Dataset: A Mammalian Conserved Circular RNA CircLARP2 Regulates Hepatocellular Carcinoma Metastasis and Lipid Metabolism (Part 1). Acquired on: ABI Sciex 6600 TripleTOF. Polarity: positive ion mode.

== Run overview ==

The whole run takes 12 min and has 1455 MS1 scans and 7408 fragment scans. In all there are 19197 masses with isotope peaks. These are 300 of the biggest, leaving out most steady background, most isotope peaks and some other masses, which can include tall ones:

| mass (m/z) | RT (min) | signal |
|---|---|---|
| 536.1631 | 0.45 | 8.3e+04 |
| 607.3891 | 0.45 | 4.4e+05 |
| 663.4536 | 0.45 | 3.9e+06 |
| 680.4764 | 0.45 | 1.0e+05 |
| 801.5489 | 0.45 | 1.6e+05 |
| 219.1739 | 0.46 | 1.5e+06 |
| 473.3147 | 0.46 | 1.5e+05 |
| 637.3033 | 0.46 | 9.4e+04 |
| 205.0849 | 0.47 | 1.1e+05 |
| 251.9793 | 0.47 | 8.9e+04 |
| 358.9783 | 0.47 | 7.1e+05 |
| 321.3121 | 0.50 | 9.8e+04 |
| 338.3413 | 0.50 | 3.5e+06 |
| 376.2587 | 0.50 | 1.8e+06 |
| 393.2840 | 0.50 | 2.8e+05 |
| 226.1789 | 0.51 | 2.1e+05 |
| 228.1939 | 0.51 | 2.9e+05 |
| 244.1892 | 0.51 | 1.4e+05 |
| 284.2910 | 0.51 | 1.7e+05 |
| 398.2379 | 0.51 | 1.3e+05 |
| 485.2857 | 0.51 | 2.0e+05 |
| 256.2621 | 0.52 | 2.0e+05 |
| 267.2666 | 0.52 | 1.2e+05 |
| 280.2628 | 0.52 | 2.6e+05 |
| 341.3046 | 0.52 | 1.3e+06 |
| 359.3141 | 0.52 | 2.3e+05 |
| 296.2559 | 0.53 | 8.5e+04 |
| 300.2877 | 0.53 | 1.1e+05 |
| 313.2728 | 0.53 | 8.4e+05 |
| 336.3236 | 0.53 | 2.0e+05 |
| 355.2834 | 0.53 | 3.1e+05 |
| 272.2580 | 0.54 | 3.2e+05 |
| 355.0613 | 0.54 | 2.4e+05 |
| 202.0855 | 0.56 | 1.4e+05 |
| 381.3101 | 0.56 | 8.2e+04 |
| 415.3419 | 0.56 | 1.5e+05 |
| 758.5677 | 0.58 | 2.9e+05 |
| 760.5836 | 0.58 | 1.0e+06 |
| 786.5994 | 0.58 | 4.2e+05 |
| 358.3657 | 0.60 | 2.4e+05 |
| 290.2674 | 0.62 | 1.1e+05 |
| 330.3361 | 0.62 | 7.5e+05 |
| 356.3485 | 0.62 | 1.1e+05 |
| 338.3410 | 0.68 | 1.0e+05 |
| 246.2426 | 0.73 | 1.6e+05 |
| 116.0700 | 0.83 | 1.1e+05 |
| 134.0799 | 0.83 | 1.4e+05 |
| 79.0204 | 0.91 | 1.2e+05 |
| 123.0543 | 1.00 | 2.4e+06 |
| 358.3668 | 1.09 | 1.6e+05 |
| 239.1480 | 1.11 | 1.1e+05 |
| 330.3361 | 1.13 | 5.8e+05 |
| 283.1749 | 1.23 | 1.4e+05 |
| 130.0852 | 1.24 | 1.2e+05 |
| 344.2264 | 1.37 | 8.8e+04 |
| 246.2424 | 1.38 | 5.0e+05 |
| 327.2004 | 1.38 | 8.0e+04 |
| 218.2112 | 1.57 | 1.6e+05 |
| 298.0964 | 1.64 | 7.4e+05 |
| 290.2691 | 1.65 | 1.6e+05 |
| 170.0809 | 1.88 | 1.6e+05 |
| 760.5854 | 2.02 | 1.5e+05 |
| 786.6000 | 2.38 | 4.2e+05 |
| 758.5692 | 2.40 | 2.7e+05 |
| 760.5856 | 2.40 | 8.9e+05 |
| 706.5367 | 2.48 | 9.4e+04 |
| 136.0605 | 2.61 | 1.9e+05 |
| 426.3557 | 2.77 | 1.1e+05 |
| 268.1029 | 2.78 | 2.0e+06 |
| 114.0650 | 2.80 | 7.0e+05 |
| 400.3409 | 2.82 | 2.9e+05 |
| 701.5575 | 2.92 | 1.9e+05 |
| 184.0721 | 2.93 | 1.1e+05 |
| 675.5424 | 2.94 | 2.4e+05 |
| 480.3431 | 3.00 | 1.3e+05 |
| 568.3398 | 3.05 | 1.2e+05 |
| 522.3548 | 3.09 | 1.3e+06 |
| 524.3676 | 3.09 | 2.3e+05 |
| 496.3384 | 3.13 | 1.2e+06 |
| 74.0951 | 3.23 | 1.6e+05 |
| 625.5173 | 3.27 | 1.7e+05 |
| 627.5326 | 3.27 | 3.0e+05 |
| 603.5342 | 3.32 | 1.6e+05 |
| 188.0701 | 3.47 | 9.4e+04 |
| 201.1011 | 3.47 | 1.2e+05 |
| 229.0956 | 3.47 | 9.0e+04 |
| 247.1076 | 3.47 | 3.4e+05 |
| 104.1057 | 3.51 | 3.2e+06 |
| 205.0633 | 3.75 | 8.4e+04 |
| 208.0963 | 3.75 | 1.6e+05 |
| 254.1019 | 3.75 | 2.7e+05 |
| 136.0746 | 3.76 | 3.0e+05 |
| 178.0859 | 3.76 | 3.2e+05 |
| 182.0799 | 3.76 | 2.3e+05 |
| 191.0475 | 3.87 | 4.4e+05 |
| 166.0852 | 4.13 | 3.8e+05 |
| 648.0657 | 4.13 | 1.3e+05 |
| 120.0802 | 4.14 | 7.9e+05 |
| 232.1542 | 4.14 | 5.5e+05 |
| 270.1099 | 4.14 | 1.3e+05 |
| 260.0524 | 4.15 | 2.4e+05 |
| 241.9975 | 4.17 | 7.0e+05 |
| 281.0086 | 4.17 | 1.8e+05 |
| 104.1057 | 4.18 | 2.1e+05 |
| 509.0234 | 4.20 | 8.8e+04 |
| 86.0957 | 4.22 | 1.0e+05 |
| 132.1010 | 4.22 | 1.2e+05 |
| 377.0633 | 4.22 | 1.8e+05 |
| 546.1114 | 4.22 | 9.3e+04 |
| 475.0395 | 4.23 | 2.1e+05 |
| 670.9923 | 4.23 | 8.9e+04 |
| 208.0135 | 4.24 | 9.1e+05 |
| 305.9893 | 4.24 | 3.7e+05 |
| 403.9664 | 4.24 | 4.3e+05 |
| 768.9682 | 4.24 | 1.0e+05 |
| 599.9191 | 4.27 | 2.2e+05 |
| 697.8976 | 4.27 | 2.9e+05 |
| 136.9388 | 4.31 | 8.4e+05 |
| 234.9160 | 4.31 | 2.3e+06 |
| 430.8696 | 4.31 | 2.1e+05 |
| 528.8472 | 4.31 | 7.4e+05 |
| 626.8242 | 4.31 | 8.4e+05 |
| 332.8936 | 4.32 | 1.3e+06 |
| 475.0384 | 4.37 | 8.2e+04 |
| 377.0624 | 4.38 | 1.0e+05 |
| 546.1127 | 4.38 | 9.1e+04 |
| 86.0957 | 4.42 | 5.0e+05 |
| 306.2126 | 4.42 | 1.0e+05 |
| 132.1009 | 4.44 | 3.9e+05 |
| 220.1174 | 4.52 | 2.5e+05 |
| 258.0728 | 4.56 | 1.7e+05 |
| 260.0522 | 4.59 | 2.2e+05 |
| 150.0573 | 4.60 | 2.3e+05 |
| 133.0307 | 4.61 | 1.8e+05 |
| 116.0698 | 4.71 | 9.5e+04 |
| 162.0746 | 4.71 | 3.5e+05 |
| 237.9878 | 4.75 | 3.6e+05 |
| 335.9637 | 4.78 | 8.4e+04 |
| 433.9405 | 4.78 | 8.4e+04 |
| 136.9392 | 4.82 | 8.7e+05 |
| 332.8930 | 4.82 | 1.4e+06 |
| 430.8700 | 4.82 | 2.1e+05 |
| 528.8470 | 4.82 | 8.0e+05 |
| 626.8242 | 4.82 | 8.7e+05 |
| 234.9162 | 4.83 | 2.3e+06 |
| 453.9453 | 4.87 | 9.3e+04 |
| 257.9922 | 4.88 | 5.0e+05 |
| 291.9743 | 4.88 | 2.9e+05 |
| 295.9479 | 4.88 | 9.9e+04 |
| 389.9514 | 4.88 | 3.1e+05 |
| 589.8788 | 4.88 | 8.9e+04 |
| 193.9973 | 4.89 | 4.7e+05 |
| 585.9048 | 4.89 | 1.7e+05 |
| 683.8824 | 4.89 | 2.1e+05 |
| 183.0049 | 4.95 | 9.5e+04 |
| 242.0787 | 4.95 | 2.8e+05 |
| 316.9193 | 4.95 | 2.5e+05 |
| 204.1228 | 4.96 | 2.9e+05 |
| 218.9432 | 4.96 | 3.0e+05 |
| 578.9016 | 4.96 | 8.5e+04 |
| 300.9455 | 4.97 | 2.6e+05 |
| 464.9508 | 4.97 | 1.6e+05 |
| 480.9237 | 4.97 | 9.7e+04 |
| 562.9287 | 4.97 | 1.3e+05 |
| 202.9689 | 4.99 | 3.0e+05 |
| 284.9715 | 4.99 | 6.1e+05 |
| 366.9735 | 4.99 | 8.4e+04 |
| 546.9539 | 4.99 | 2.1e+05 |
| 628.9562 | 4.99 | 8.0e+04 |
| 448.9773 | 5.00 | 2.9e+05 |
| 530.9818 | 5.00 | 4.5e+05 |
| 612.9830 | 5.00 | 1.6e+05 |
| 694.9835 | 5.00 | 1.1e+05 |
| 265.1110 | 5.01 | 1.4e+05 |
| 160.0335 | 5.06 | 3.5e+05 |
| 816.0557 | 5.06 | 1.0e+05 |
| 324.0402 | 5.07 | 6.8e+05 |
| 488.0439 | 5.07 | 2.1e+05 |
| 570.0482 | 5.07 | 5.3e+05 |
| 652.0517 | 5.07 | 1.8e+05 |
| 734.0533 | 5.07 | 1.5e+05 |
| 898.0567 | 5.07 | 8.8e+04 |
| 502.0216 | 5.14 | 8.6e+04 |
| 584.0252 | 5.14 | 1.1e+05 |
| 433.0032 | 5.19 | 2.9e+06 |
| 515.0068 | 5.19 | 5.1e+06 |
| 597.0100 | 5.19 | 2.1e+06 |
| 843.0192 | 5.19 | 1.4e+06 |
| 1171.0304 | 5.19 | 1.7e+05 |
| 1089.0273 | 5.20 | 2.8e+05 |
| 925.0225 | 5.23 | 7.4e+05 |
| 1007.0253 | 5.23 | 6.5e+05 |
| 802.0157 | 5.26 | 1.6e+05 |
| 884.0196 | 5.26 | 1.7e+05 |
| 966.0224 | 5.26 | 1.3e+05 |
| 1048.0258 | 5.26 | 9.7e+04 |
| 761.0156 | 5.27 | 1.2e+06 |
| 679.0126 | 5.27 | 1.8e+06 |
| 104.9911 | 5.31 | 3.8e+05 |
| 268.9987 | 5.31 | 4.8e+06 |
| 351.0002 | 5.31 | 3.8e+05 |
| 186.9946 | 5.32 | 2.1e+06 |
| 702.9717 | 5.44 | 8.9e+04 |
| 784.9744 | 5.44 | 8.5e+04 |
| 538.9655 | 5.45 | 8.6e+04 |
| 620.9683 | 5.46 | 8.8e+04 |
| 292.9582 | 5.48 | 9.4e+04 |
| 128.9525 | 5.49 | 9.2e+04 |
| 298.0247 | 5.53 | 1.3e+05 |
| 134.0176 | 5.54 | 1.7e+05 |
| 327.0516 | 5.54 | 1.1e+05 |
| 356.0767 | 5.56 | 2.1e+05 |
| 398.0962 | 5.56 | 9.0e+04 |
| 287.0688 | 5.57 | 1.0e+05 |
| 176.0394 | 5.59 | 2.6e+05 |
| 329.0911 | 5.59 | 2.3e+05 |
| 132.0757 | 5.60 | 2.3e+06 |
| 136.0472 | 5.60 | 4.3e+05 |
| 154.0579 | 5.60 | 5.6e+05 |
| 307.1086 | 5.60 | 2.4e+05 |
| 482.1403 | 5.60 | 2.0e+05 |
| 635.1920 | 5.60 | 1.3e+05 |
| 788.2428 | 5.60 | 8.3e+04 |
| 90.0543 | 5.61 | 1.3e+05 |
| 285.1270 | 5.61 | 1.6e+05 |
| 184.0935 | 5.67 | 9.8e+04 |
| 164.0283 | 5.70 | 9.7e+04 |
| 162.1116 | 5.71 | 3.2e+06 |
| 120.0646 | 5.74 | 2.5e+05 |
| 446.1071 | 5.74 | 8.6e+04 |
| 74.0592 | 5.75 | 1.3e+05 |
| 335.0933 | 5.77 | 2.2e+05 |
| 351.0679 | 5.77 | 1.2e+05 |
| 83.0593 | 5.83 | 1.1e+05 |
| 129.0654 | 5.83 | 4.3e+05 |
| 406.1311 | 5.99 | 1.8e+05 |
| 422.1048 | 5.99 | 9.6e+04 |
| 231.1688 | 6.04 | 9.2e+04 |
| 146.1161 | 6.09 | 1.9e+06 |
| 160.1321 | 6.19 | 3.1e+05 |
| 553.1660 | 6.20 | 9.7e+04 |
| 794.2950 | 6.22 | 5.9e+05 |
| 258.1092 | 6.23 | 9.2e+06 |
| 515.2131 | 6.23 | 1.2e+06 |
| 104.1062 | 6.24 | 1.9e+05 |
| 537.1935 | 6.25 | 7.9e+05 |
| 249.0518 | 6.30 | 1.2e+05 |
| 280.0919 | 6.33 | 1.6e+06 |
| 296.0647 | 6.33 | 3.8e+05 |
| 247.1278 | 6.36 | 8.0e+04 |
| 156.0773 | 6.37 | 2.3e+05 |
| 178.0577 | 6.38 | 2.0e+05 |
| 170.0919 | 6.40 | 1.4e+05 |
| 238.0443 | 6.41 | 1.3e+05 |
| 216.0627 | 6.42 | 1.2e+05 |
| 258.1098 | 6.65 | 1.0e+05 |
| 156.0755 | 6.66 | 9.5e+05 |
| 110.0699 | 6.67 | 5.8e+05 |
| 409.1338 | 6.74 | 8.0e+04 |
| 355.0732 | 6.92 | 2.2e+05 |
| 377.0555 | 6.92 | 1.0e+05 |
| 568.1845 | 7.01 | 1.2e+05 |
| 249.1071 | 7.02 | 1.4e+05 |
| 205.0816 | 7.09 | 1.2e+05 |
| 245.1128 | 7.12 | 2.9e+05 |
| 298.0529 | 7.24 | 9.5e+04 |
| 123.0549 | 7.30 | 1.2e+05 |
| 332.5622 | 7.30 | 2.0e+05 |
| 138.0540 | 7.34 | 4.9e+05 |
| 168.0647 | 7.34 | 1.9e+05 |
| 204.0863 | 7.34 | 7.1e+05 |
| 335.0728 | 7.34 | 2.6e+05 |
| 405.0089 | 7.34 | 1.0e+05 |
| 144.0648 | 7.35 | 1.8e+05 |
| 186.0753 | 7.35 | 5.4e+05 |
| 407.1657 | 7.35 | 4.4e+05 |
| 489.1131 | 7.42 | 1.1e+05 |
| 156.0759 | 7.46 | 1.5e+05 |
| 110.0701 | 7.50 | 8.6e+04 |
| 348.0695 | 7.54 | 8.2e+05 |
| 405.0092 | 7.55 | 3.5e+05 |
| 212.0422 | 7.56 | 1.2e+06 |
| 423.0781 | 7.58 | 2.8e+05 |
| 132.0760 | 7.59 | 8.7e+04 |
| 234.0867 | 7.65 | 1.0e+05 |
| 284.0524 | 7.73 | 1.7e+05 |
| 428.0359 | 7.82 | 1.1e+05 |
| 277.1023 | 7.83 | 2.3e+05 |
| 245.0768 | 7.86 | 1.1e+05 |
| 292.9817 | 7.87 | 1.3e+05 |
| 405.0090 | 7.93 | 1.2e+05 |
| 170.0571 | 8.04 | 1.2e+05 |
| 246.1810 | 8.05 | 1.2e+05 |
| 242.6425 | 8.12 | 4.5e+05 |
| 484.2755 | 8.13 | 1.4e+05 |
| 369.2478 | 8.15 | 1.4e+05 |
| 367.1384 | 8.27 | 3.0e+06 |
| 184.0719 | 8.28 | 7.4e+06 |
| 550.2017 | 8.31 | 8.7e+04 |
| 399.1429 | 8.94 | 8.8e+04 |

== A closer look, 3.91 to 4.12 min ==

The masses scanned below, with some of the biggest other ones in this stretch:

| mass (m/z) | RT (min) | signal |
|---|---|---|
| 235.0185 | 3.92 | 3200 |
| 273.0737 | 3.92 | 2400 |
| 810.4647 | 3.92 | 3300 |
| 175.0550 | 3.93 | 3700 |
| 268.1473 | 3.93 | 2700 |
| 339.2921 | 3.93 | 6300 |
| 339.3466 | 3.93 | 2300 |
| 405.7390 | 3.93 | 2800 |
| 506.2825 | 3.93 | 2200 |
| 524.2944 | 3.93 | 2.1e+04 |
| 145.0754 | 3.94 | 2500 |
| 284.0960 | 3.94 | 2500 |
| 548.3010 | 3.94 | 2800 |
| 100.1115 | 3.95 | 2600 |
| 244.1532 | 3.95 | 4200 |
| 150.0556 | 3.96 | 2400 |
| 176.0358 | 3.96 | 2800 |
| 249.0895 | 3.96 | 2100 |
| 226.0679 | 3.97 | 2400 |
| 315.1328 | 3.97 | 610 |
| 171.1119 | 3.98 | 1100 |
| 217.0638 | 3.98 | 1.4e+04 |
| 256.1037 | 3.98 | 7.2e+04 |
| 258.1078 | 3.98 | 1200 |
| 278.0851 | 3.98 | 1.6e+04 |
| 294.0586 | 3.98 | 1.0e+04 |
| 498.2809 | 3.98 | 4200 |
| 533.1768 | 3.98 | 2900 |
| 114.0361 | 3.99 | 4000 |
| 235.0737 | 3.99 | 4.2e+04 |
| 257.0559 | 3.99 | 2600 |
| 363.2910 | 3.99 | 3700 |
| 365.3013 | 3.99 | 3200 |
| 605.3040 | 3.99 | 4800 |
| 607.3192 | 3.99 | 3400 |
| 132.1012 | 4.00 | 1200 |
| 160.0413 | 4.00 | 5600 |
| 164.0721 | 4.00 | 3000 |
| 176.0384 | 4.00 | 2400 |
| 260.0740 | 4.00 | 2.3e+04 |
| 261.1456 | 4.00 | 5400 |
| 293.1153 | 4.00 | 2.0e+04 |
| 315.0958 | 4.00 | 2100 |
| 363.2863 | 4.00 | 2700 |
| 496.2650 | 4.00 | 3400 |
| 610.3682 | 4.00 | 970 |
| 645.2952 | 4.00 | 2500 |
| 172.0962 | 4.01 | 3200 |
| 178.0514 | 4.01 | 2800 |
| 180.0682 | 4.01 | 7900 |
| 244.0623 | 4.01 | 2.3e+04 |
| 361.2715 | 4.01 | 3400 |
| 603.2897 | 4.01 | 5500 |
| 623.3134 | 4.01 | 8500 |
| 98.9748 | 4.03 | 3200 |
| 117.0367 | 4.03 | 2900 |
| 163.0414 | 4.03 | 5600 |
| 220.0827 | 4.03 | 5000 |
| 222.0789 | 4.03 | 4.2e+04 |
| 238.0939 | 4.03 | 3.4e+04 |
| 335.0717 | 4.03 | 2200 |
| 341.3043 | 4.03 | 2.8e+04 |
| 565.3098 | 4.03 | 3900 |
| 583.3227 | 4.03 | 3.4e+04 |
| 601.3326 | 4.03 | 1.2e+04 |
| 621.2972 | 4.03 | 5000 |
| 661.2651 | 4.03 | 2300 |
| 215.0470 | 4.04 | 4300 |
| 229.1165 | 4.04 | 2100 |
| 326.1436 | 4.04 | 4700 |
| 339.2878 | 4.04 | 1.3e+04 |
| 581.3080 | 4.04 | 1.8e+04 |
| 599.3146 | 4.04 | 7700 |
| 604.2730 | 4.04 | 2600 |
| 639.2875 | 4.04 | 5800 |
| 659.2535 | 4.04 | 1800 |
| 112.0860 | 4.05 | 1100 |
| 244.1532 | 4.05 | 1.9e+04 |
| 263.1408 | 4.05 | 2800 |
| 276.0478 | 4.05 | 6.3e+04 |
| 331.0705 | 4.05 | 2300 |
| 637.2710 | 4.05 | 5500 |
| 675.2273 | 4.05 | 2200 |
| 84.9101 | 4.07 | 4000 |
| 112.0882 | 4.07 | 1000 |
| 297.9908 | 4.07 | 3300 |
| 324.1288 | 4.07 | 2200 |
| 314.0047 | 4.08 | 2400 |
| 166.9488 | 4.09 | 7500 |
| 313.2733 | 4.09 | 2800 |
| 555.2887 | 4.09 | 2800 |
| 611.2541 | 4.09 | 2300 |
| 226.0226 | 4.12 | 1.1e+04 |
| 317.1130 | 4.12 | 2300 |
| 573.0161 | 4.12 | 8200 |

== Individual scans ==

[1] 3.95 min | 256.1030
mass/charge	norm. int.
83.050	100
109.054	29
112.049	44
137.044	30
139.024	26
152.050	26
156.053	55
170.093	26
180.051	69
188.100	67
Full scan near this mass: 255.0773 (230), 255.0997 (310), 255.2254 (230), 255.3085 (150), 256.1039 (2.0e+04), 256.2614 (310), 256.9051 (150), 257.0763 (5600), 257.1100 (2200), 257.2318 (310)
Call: Ion formula probably C9H14N5O4+. Another ion of the same compound would help confirm this.
Peak assignments: 83.050: C5H7O+ (loss of C4H7N5O3) | 137.044: C5H5N4O+ (loss of C4H9NO3) | 139.024: C4H3N4O2+ (loss of C5H11NO2) | 170.093: C7H12N3O2+ (loss of C2H2N2O2) | 180.051: C6H6N5O2+ (loss of C3H8O2)

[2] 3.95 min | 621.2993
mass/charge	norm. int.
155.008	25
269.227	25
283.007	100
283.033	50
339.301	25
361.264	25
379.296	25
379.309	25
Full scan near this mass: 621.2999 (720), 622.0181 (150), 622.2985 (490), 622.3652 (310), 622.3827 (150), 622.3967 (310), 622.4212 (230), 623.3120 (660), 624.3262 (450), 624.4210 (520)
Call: A weak lead: LPI 20:4, C29H49O12P, [M+H]+. This scan alone may not settle the call.
Peak assignments: 269.227: C20H29+ | 339.301: C25H39+

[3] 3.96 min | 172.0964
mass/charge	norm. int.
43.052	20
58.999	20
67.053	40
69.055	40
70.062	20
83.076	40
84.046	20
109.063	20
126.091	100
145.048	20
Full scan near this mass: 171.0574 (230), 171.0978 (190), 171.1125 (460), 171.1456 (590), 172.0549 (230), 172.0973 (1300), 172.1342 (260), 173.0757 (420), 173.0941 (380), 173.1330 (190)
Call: C8H14NO3+; most likely C8H13NO3 as [M+H]+. No structure assigned.

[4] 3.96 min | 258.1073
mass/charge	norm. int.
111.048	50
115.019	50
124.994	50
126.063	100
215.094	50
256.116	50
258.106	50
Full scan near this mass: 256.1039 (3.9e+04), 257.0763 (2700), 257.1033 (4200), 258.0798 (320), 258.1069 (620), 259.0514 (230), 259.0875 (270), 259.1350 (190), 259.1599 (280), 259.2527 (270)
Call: Ion formula probably C10H16N3O5+.

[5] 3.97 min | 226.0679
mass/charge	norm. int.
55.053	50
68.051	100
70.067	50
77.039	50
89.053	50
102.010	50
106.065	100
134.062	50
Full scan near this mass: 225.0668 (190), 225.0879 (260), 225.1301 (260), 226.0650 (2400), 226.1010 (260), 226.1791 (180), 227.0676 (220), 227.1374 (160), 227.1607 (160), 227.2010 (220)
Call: Ion formula probably C8H13NNaO5+. Another ion of the same compound would help confirm this.
Peak assignments: 55.053: C4H7+ (loss of C4H6NNaO5) | 77.039: C6H5+ | 106.065: C7H8N+

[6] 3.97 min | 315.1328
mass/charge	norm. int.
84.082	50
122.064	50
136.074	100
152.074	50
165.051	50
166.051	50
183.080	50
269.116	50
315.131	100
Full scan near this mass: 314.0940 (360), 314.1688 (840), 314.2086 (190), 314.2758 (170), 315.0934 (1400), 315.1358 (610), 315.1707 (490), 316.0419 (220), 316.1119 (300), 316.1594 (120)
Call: Ion formula probably C17H19N2O4+. The spectrum may be mixed.
Peak assignments: 84.082: C5H10N+ | 166.051: C8H8NO3+ (loss of C9H11NO) | 183.080: C13H11O+ (loss of C4H8N2O3) | 315.131: C17H19N2O4+ precursor

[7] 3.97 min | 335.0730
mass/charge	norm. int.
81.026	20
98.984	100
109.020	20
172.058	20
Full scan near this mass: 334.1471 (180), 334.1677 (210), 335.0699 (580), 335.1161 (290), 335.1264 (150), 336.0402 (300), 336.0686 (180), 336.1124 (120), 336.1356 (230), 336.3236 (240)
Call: Ion formula probably C9H20O11P+. The spectrum may be mixed.
Structure candidates for C9H19O11P [M+H]+, most likely first: O=P(O)(O)OCC(CO)OC1OC(CO)C(O)C(O)C1O 12% | none of these 88%
Peak assignments: 98.984: H4O4P+

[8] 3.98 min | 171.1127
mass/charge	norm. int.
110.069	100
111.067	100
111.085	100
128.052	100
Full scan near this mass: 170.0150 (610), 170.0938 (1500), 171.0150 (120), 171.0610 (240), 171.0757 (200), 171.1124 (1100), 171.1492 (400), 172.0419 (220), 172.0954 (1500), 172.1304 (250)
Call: Ion formula probably C8H15N2O2+. Some main peaks are unassigned, so the spectrum may be mixed. The spectrum may be mixed.

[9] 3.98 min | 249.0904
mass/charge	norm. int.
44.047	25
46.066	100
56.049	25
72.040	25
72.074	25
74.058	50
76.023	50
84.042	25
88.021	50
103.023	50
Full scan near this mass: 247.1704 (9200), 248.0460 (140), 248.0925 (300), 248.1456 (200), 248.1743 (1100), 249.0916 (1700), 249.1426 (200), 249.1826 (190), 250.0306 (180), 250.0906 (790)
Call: Ion formula probably C9H17N2O4S+. This scan alone may not settle the call.

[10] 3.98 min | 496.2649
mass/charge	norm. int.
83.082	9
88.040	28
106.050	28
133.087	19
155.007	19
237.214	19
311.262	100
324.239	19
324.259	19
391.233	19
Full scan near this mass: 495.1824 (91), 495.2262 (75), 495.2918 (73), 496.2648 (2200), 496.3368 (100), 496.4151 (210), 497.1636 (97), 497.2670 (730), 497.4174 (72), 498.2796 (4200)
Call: Ion formula probably C22H43NO9P+.

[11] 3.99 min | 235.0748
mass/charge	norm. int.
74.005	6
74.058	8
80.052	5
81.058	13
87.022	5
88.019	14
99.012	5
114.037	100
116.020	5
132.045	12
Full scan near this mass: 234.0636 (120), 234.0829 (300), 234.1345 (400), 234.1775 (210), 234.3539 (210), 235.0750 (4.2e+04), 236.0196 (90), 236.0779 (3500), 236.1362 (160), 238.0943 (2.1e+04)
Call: C8H15N2O4S+; most likely C8H14N2O4S as [M+H]+. No structure assigned. Likely class: Carboxylic acids and derivatives.
Peak assignments: 74.005: C2H4NS+ (loss of C6H11NO4) | 114.037: C5H8NS+ (loss of C3H7NO4) | 132.045: C8H6NO+

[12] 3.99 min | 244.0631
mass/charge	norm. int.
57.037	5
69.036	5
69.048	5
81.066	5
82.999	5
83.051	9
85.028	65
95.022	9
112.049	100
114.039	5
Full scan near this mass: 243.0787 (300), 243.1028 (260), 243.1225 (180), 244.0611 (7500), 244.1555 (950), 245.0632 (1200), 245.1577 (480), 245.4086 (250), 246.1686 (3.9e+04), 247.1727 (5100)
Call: Tentatively N-Acetyl-S- (3-hydroxypropyl)-cysteine, CC(=O)NC(CSCCCO)C(=O)O (C8H15NO4S, [M+Na]+). Another ion of the same compound would help confirm this.
Peak assignments: 85.028: C4H5O2+ (loss of C4H10NNaO2S)

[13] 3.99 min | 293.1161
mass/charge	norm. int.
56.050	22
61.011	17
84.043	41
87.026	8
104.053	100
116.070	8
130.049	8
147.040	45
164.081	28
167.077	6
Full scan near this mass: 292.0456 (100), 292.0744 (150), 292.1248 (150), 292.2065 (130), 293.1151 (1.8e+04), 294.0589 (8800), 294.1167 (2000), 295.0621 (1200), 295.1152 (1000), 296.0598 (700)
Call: C11H21N2O5S+; most likely C11H20N2O5S as [M+H]+. No structure assigned.
Structure candidates for C11H20N2O5S [M+H]+, most likely first: COC(=O)C(CCSC)NC(=O)CCC(N)C(=O)O (in silico) 11% | COC(=O)CCC(NC(=O)C(N)CCSC)C(=O)O (in silico) 3% | none of these 86%
Peak assignments: 56.050: C3H6N+ | 61.011: C2H5S+ | 84.043: C4H6NO+ | 87.026: C4H7S+ | 104.053: C4H10NS+ (loss of C7H11NO5) | 116.070: C5H10NO2+ (loss of C6H11NO3S) | 130.049: C5H8NO3+ (loss of C6H13NO2S) | 147.040: C4H7N2O4+ (loss of C7H14OS)

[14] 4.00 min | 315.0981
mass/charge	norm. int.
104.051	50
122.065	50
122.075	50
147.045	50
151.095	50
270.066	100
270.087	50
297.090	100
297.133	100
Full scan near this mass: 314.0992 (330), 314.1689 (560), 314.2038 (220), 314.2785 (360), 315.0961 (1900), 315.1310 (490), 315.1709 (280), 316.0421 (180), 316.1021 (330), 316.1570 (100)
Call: Appears at about the same time as scan 13, and together they fit one molecule, C11H20N2O5S, as [M+H]+ there and [M+Na]+ here. The ion is then C11H20N2NaO5S+.

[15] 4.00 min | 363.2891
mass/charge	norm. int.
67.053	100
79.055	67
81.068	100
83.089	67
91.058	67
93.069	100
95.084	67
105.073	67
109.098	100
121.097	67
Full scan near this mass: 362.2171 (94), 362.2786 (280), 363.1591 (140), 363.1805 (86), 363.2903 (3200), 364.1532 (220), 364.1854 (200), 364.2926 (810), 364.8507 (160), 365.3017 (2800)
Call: Ion formula probably C23H39O3+. Some main peaks are unassigned, so the spectrum may be mixed.

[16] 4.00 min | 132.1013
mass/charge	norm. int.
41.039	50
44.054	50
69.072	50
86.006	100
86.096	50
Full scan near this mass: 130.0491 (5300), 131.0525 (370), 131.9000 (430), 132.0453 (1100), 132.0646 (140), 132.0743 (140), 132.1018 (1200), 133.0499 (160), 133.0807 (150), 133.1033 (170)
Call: C6H14NO2+; most likely C6H13NO2 as [M+H]+. No structure assigned. Some main peaks are unassigned, so the spectrum may be mixed. The spectrum may be mixed.

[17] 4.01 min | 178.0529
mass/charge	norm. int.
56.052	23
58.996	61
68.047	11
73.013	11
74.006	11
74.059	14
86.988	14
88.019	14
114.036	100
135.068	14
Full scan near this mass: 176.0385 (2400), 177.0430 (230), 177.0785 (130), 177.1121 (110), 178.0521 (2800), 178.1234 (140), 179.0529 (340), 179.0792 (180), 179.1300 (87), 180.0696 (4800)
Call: C6H12NO3S+; most likely C6H11NO3S as [M+H]+. No structure assigned.
Structure candidates for C6H11NO3S [M+H]+, most likely first: 2-(2-oxopropylamino)-3-sulfanylpropanoic acid, CC(=O)CNC(CS)C(=O)O 10% | CC(O)C1NC(C(=O)O)CS1 (in silico) 7% | 5-methyl-1-oxido-1,4-thiazinan-1-ium-3-carboxylic acid, CC1C[S+]([O-])CC(C(=O)O)N1 5% | none of these 78%
Peak assignments: 74.006: C2H4NS+ (loss of C4H8O3) | 74.059: C3H8NO+ (loss of C3H4O2S) | 114.036: C5H8NS+ (loss of CH2O2 + H2O)

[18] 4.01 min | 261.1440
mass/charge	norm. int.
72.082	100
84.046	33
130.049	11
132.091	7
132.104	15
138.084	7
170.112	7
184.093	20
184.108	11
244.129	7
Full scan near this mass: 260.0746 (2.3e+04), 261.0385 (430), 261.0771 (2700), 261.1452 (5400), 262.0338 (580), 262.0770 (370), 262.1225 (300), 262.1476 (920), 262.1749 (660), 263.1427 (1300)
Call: C11H21N2O5+; most likely C11H20N2O5 as [M+H]+. No structure assigned. Likely class: Carboxylic acids and derivatives.
Structure candidates for C11H20N2O5 [M+H]+, most likely first: COC(=O)C(NC(=O)CCC(N)C(=O)O)C(C)C (in silico) 14% | none of these 86%
Peak assignments: 72.082: C4H10N+ (loss of C7H11NO5) | 84.046: C4H6NO+ (loss of C7H15NO4) | 130.049: C5H8NO3+ (loss of C6H13NO2)

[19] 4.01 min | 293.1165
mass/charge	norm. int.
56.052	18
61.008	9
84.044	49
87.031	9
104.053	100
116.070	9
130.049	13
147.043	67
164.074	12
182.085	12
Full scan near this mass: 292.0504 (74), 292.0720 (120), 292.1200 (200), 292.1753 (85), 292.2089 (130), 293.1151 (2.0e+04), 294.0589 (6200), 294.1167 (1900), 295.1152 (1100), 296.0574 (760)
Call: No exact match. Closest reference: gamma-Glutamylmethionine, CSCCC(N=C(O)CCC(N)C(=O)O)C(=O)O ([M+H]+ 279.1009), shifted by +14.0157 (+CH2). Ion C11H21N2O5S+, neutral C11H20N2O5S. Most simply one more CH2 (methylated form or homolog), position undetermined. Treat the relationship as a lead only.
Peak assignments: 84.044: C4H6NO+ | 104.053: C4H10NS+ (loss of C7H11NO5) | 116.070: C5H10NO2+ (loss of C6H11NO3S) | 130.049: C5H8NO3+ (loss of C6H13NO2S) | 147.043: C9H7O2+ | 164.074: C6H14NO2S+ (loss of C5H7NO3) | 182.085: C6H16NO3S+ (loss of C5H5NO2)

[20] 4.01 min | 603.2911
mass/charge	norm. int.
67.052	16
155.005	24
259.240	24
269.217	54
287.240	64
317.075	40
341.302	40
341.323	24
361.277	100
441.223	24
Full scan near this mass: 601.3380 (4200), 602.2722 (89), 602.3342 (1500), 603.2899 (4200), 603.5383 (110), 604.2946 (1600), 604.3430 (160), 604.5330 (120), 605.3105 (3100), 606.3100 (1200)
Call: Ion formula C27H49NaO11P+; adduct and structure open. Another ion of the same compound would help confirm this.

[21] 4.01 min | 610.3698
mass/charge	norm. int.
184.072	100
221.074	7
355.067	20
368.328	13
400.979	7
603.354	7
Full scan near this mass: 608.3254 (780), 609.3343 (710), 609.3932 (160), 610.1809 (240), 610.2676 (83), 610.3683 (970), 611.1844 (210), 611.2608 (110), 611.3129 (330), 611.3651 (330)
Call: C29H57NO10P+; most likely C29H56NO10P as [M+H]+. No structure assigned.
Peak assignments: 184.072: C5H15NO4P+

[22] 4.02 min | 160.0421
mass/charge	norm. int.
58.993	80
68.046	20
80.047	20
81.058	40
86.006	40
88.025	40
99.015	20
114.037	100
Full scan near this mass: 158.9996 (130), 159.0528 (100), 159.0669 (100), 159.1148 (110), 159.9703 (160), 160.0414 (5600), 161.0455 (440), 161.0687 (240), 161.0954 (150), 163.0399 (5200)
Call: Ion formula probably C6H10NO2S+. This scan alone may not settle the call.
Peak assignments: 86.006: C3H4NS+ (loss of C3H6O2) | 114.037: C5H8NS+ (loss of CH2O2)

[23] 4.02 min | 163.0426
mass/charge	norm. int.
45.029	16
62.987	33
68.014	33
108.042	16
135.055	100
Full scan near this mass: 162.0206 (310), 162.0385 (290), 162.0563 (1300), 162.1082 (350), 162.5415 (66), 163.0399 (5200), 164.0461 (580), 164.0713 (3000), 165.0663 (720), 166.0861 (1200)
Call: Ion formula probably C6H11O3S+. May be an in-source fragment. Some main peaks are unassigned, so the spectrum may be mixed.

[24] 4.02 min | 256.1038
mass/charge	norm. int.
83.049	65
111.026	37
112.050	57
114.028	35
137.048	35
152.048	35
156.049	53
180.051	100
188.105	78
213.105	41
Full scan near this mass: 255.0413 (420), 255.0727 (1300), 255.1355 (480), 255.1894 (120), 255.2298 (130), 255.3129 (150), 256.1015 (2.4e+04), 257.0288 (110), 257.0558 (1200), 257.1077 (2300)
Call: No confident formula. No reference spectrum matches.

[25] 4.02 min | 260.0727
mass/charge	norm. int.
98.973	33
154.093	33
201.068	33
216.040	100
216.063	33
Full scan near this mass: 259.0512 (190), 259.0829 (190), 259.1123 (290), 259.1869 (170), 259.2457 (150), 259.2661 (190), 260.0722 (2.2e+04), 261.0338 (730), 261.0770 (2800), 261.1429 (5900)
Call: Ion formula probably C9H11N5NaO3+. Another ion of the same compound would help confirm this.

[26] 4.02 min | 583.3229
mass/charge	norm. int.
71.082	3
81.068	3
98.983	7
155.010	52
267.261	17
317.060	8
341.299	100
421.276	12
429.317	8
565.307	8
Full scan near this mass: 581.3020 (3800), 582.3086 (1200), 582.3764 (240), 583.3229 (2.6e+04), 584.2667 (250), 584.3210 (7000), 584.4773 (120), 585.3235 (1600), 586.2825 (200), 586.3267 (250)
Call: Ion formula probably C27H52O11P+.

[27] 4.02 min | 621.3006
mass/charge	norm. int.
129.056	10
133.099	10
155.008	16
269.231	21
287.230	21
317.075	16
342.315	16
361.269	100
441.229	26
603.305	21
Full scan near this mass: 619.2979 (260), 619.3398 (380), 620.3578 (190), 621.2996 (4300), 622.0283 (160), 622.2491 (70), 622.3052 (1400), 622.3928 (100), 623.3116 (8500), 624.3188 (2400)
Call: Ion formula C29H50O12P+; adduct and structure open. This scan alone may not settle the call.

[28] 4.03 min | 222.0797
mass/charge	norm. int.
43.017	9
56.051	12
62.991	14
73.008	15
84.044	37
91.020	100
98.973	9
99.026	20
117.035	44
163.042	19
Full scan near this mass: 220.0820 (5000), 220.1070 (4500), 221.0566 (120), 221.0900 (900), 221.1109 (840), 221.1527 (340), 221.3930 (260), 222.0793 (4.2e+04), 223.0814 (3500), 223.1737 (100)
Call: Appears at about the same time as scan 12, and together they fit one molecule, C8H15NO4S, as [M+Na]+ there and [M+H]+ here. [M+H]+ of C8H15NO4S, probably N-Acetyl-S- (3-hydroxypropyl)-cysteine, CC(=O)NC(CSCCCO)C(=O)O. Likely class: Carboxylic acids and derivatives.
Structure candidates for C8H15NO4S [M+H]+, most likely first: N-Acetyl-S- (3-hydroxypropyl)-cysteine, CC(=O)NC(CSCCCO)C(=O)O 73% | N-Acetyl-S-(2-hydroxypropyl)-cysteine, CC(=O)NC(CSCC(C)O)C(=O)O 4% | none of these 23%
Peak assignments: 43.017: C2H3O+ (loss of C6H13NO3S) | 62.991: CH3OS+ (loss of C7H13NO3) | 84.044: C4H6NO+ (loss of C4H10O3S) | 91.020: C3H7OS+ (loss of C5H9NO3) | 98.973: H3O4S+ (loss of C8H13N) | 99.026: C5H7S+ (loss of C3H9NO4) | 117.035: C5H9OS+ (loss of C3H7NO3) | 163.042: C6H11O3S+ (piece *C(CSCCCO)C(=O)O)

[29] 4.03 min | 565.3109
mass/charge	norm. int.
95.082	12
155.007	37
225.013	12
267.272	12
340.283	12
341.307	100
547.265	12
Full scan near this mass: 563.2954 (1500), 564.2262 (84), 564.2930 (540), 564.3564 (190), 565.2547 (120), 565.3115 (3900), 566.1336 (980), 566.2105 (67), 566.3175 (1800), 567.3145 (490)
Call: Ion formula probably C27H50O10P+. Another ion of the same compound would help confirm this.
Peak assignments: 341.307: C21H41O3+

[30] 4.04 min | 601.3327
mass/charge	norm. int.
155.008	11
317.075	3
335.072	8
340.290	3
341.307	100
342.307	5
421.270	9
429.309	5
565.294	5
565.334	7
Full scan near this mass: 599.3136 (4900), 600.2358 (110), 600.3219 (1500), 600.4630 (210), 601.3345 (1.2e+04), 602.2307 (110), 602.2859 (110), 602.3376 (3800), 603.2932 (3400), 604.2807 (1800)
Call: A weak lead: LPI 18:0, C27H53O12P, [M+H]+.
Peak assignments: 335.072: C9H20O11P+ | 341.307: C21H41O3+ | 421.270: C21H42O6P+ (loss of C6H12O6) | 429.309: C24H46O4P+ (loss of C3H8O8)

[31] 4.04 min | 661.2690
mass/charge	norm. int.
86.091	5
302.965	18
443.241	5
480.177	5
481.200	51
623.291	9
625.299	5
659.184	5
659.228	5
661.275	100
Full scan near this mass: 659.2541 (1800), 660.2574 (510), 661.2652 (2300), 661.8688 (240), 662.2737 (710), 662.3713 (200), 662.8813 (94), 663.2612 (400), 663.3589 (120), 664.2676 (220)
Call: Ion formula probably C27H52KNaO12P+. Another ion of the same compound would help confirm this.

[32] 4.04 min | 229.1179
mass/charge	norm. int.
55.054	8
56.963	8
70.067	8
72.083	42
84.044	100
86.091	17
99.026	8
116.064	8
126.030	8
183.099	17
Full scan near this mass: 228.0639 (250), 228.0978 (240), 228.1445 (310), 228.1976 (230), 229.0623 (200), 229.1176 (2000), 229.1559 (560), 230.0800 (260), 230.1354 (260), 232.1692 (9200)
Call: Ion formula probably C10H17N2O4+. The call may need more than this one scan.
Structure candidates, most likely first: H-glu-val-oh, CC(C)C(NC(=O)C(N)CCC(=O)O)C(=O)O as [M+H-H2O]+ 5% | 3-(3,6-dioxo-5-propan-2-ylpiperazin-2-yl)propanoic acid, CC(C)C1NC(=O)C(CCC(=O)O)NC1=O as [M+H]+ 4% | Pyroglutamylvaline, CC(C)C(NC(=O)C1CCC(=O)N1)C(=O)O as [M+H]+ 3% | none of these 88%
Peak assignments: 55.054: C4H7+ (loss of C6H10N2O4) | 84.044: C4H6NO+ (loss of C6H11NO3)

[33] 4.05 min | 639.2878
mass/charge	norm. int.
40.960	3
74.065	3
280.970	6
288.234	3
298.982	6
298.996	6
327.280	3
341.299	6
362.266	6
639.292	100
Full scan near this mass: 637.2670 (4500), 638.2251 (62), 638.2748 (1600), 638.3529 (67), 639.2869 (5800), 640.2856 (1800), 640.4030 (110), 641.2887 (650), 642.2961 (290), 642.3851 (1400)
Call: Appears at about the same time as scan 30, and together they fit one molecule, C27H53O12P, as [M+H]+ there and [M+K]+ here. So this ion is probably C27H53KO12P+.

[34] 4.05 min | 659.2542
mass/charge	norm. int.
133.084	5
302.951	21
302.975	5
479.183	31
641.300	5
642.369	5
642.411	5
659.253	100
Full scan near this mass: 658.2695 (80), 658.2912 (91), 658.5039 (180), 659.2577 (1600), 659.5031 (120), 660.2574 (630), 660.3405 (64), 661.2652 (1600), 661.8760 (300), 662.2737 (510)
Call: Appears at about the same time as scan 2, and together they fit one molecule, C29H49O12P, as [M+H]+ there and [M+K]+ here. From this scan alone: Ion formula probably C27H50KNaO12P+. Another ion of the same compound would help confirm this.
Peak assignments: 133.084: C6H13O3+ | 659.253: C27H50KNaO12P+ precursor

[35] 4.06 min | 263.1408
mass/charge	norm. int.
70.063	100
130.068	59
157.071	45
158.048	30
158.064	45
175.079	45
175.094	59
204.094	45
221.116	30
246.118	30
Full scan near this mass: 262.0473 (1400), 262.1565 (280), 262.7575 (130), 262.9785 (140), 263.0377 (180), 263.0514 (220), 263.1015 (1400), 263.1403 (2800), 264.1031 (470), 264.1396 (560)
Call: Ion formula probably C11H21N2O5+. What was isolated is the M+2 isotope of that ion.

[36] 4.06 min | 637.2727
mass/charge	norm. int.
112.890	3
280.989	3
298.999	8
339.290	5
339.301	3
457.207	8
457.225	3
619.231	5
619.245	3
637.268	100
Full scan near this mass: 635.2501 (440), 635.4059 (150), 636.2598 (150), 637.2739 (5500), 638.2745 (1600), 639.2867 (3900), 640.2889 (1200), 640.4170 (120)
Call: Ion formula C27H51KO12P+; adduct and structure open. Another ion of the same compound would help confirm this.

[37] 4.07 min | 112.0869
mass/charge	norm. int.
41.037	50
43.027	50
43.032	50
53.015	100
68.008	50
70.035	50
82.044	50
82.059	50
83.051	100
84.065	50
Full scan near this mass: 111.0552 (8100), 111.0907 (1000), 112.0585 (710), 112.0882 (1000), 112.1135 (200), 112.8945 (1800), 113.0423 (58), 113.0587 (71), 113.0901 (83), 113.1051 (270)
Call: Ion formula probably C5H10N3+. This scan alone may not settle the call. Some main peaks are unassigned, so the spectrum may be mixed. The spectrum may be mixed.

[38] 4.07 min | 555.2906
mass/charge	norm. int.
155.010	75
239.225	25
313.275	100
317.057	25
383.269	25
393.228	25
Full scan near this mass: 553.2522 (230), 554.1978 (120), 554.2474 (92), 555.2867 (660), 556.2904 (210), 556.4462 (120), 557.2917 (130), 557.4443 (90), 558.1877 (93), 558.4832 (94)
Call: Ion formula probably C25H48O11P+.
Peak assignments: 155.010: C3H8O5P+ | 313.275: C19H37O3+ | 383.269: C22H40O3P+ (loss of C3H8O8) | 393.228: C22H33O6+

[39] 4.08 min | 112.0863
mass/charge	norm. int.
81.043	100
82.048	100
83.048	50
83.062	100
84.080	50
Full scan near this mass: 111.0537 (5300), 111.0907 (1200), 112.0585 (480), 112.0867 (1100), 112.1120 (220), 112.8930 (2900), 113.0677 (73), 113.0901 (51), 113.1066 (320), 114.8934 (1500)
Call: C5H10N3+; most likely C5H9N3 as [M+H]+. No structure assigned.

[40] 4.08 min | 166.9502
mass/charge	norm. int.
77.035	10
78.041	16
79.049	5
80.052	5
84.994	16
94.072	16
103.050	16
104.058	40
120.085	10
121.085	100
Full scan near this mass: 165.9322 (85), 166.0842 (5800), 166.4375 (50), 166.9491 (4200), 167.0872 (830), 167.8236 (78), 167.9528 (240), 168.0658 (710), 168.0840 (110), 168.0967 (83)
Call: Ion formula probably C4HNaO4P+. May be an in-source fragment. Some main peaks are unassigned, so the spectrum may be mixed.

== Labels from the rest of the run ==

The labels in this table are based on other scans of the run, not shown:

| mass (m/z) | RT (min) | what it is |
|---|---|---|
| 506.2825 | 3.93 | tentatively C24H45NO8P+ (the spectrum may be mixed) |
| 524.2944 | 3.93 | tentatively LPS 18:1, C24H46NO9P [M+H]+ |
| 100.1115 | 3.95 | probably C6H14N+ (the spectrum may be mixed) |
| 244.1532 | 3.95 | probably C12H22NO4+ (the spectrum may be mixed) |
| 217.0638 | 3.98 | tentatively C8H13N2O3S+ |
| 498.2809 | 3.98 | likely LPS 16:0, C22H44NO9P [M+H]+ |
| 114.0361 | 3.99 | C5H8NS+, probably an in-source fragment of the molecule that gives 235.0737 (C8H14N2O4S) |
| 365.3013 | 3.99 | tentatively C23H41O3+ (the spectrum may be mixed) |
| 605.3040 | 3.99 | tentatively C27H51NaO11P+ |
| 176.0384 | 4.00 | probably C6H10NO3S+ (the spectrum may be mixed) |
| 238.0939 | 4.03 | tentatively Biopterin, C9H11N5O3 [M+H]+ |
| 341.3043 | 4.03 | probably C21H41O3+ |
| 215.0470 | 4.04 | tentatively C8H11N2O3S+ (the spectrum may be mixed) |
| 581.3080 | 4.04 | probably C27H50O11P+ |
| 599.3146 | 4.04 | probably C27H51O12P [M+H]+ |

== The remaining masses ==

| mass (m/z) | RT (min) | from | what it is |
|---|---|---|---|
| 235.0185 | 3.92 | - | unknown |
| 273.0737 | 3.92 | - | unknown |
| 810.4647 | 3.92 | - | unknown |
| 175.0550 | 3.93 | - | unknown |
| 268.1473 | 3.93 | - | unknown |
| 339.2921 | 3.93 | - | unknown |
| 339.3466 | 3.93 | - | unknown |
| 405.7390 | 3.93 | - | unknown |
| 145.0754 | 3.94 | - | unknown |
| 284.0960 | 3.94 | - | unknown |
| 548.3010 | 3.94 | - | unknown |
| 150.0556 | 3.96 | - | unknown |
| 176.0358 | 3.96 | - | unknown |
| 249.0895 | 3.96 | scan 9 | tentatively C9H17N2O4S+ |
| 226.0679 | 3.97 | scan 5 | tentatively C8H13NNaO5+ |
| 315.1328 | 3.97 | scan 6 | tentatively C17H19N2O4+ (the spectrum may be mixed) |
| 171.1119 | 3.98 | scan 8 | tentatively C8H15N2O2+ (the spectrum may be mixed) |
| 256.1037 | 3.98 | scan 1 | tentatively C9H14N5O4+, which with 278.0851 and 294.0586 fits [M+H]+ of C9H13N5O4 |
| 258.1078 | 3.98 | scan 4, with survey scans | probably an isotope peak of 256.1037, and not the ion that its scan alone suggests |
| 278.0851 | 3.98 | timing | probably [M+Na]+ of the molecule that gives 256.1037 (tentatively C9H13N5O4) |
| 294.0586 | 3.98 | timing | probably [M+K]+ of the molecule that gives 256.1037 (tentatively C9H13N5O4) |
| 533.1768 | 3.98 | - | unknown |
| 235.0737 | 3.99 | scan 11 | probably C8H14N2O4S [M+H]+ |
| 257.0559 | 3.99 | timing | probably [M+Na]+ of the molecule that gives 235.0737 (C8H14N2O4S) |
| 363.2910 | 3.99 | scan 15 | tentatively C23H39O3+ (the spectrum may be mixed) |
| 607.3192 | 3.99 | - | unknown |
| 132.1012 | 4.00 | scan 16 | probably C6H13NO2 [M+H]+ (the spectrum may be mixed) |
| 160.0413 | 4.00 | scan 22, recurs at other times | tentatively C6H10NO2S+ (perhaps background, or a peak's tail) |
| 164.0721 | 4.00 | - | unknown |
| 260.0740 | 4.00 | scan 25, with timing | probably [M+Na]+ of the molecule that gives 238.0939 (tentatively Biopterin) |
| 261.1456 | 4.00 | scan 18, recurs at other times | probably C11H20N2O5 [M+H]+ (perhaps background, or a peak's tail) |
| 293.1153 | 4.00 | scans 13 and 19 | probably C11H20N2O5S [M+H]+ |
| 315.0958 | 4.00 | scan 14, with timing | probably [M+Na]+ of the molecule that gives 293.1153 (C11H20N2O5S) |
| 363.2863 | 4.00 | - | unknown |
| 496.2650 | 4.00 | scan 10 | tentatively C22H43NO9P+ |
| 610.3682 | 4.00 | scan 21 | probably C29H56NO10P [M+H]+ |
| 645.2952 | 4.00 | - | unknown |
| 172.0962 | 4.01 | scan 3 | probably C8H13NO3 [M+H]+ |
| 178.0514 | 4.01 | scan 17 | probably C6H11NO3S [M+H]+ |
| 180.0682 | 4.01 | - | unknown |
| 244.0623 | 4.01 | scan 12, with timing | probably [M+Na]+ of the molecule that gives 222.0789 (likely N-Acetyl-S- (3-hydroxypropyl)-cysteine) |
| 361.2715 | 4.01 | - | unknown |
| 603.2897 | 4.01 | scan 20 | probably C27H49NaO11P+ |
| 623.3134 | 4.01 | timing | probably [M+Na]+ of the molecule that gives 601.3326 (tentatively LPI 18:0) |
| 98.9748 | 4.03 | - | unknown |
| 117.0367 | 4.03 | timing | probably an in-source fragment of the molecule that gives 222.0789 (likely N-Acetyl-S- (3-hydroxypropyl)-cysteine) |
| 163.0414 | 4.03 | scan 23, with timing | C6H11O3S+, probably an in-source fragment of the molecule that gives 222.0789 (likely N-Acetyl-S- (3-hydroxypropyl)-cysteine) |
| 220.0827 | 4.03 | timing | probably [M+H-H2O]+ of the molecule that gives 238.0939 (tentatively Biopterin) |
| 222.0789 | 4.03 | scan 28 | likely N-Acetyl-S- (3-hydroxypropyl)-cysteine, C8H15NO4S [M+H]+ |
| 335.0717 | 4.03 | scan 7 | tentatively C9H20O11P+ (the spectrum may be mixed) |
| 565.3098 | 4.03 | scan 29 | tentatively C27H50O10P+ |
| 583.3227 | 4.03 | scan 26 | tentatively C27H52O11P+ |
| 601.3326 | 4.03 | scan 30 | tentatively LPI 18:0, C27H53O12P [M+H]+ |
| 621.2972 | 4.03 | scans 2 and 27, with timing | tentatively LPI 20:4, C29H49O12P [M+H]+, though it may just be [M+Na]+ of the molecule that gives 599.3146 (C27H51O12P) |
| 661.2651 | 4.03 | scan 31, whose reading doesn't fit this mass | unknown |
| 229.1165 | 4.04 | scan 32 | tentatively C10H17N2O4+ |
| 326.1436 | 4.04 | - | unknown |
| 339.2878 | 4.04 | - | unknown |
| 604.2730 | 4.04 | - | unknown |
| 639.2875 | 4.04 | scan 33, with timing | probably [M+K]+ of the molecule that gives 601.3326 (tentatively LPI 18:0) |
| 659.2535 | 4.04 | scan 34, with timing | tentatively C27H50KNaO12P+, though it may just be [M+K]+ of the molecule that gives 621.2972 (tentatively LPI 20:4) |
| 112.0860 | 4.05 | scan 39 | probably C5H9N3 [M+H]+ |
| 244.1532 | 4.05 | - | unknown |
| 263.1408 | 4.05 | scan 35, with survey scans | probably an isotope peak of 261.1426 |
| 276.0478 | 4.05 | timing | probably [M+K]+ of the molecule that gives 238.0939 (tentatively Biopterin) |
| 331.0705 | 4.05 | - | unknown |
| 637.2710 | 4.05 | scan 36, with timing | probably [M+K]+ of the molecule that gives 599.3146 (C27H51O12P) |
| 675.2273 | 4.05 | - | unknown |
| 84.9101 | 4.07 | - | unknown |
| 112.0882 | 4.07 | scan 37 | tentatively C5H10N3+ (the spectrum may be mixed) |
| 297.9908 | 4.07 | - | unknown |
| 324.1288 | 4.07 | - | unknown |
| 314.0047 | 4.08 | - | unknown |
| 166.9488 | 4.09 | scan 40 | tentatively C4HNaO4P+ (the spectrum may be mixed) |
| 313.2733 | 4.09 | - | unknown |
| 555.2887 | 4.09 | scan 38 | tentatively C25H48O11P+ |
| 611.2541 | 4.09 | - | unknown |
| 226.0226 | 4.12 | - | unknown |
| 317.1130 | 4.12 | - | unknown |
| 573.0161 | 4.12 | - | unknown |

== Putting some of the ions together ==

- At 3.98 min, 3 masses probably come from one molecule, C9H13N5O4: 256.1037 [M+H]+, 278.0851 [M+Na]+ and 294.0586 [M+K]+.
- At 3.99 min, 3 masses probably come from one molecule, C8H14N2O4S: 235.0737 [M+H]+, 257.0559 [M+Na]+ and 114.0361 fragment.
- At 4.00 min, 2 masses probably come from one molecule, C11H20N2O5S: 293.1153 [M+H]+ and 315.0958 [M+Na]+.
- At 4.03 min, 4 masses probably come from one molecule, likely N-Acetyl-S- (3-hydroxypropyl)-cysteine (C8H15NO4S): 222.0789 [M+H]+, 244.0623 [M+Na]+, 117.0367 fragment and 163.0414 fragment.
- At 4.03 min, 3 masses probably come from one molecule, tentatively LPI 18:0 (C27H53O12P): 601.3326 [M+H]+, 623.3134 [M+Na]+ and 639.2875 [M+K]+.
- At 4.03 min, 4 masses probably come from one molecule, tentatively Biopterin (C9H11N5O3): 238.0939 [M+H]+, 260.0740 [M+Na]+, 276.0478 [M+K]+ and 220.0827 [M+H-H2O]+.
- At 4.04 min, 2 masses probably come from one molecule, C27H51O12P: 599.3146 [M+H]+ and 637.2710 [M+K]+.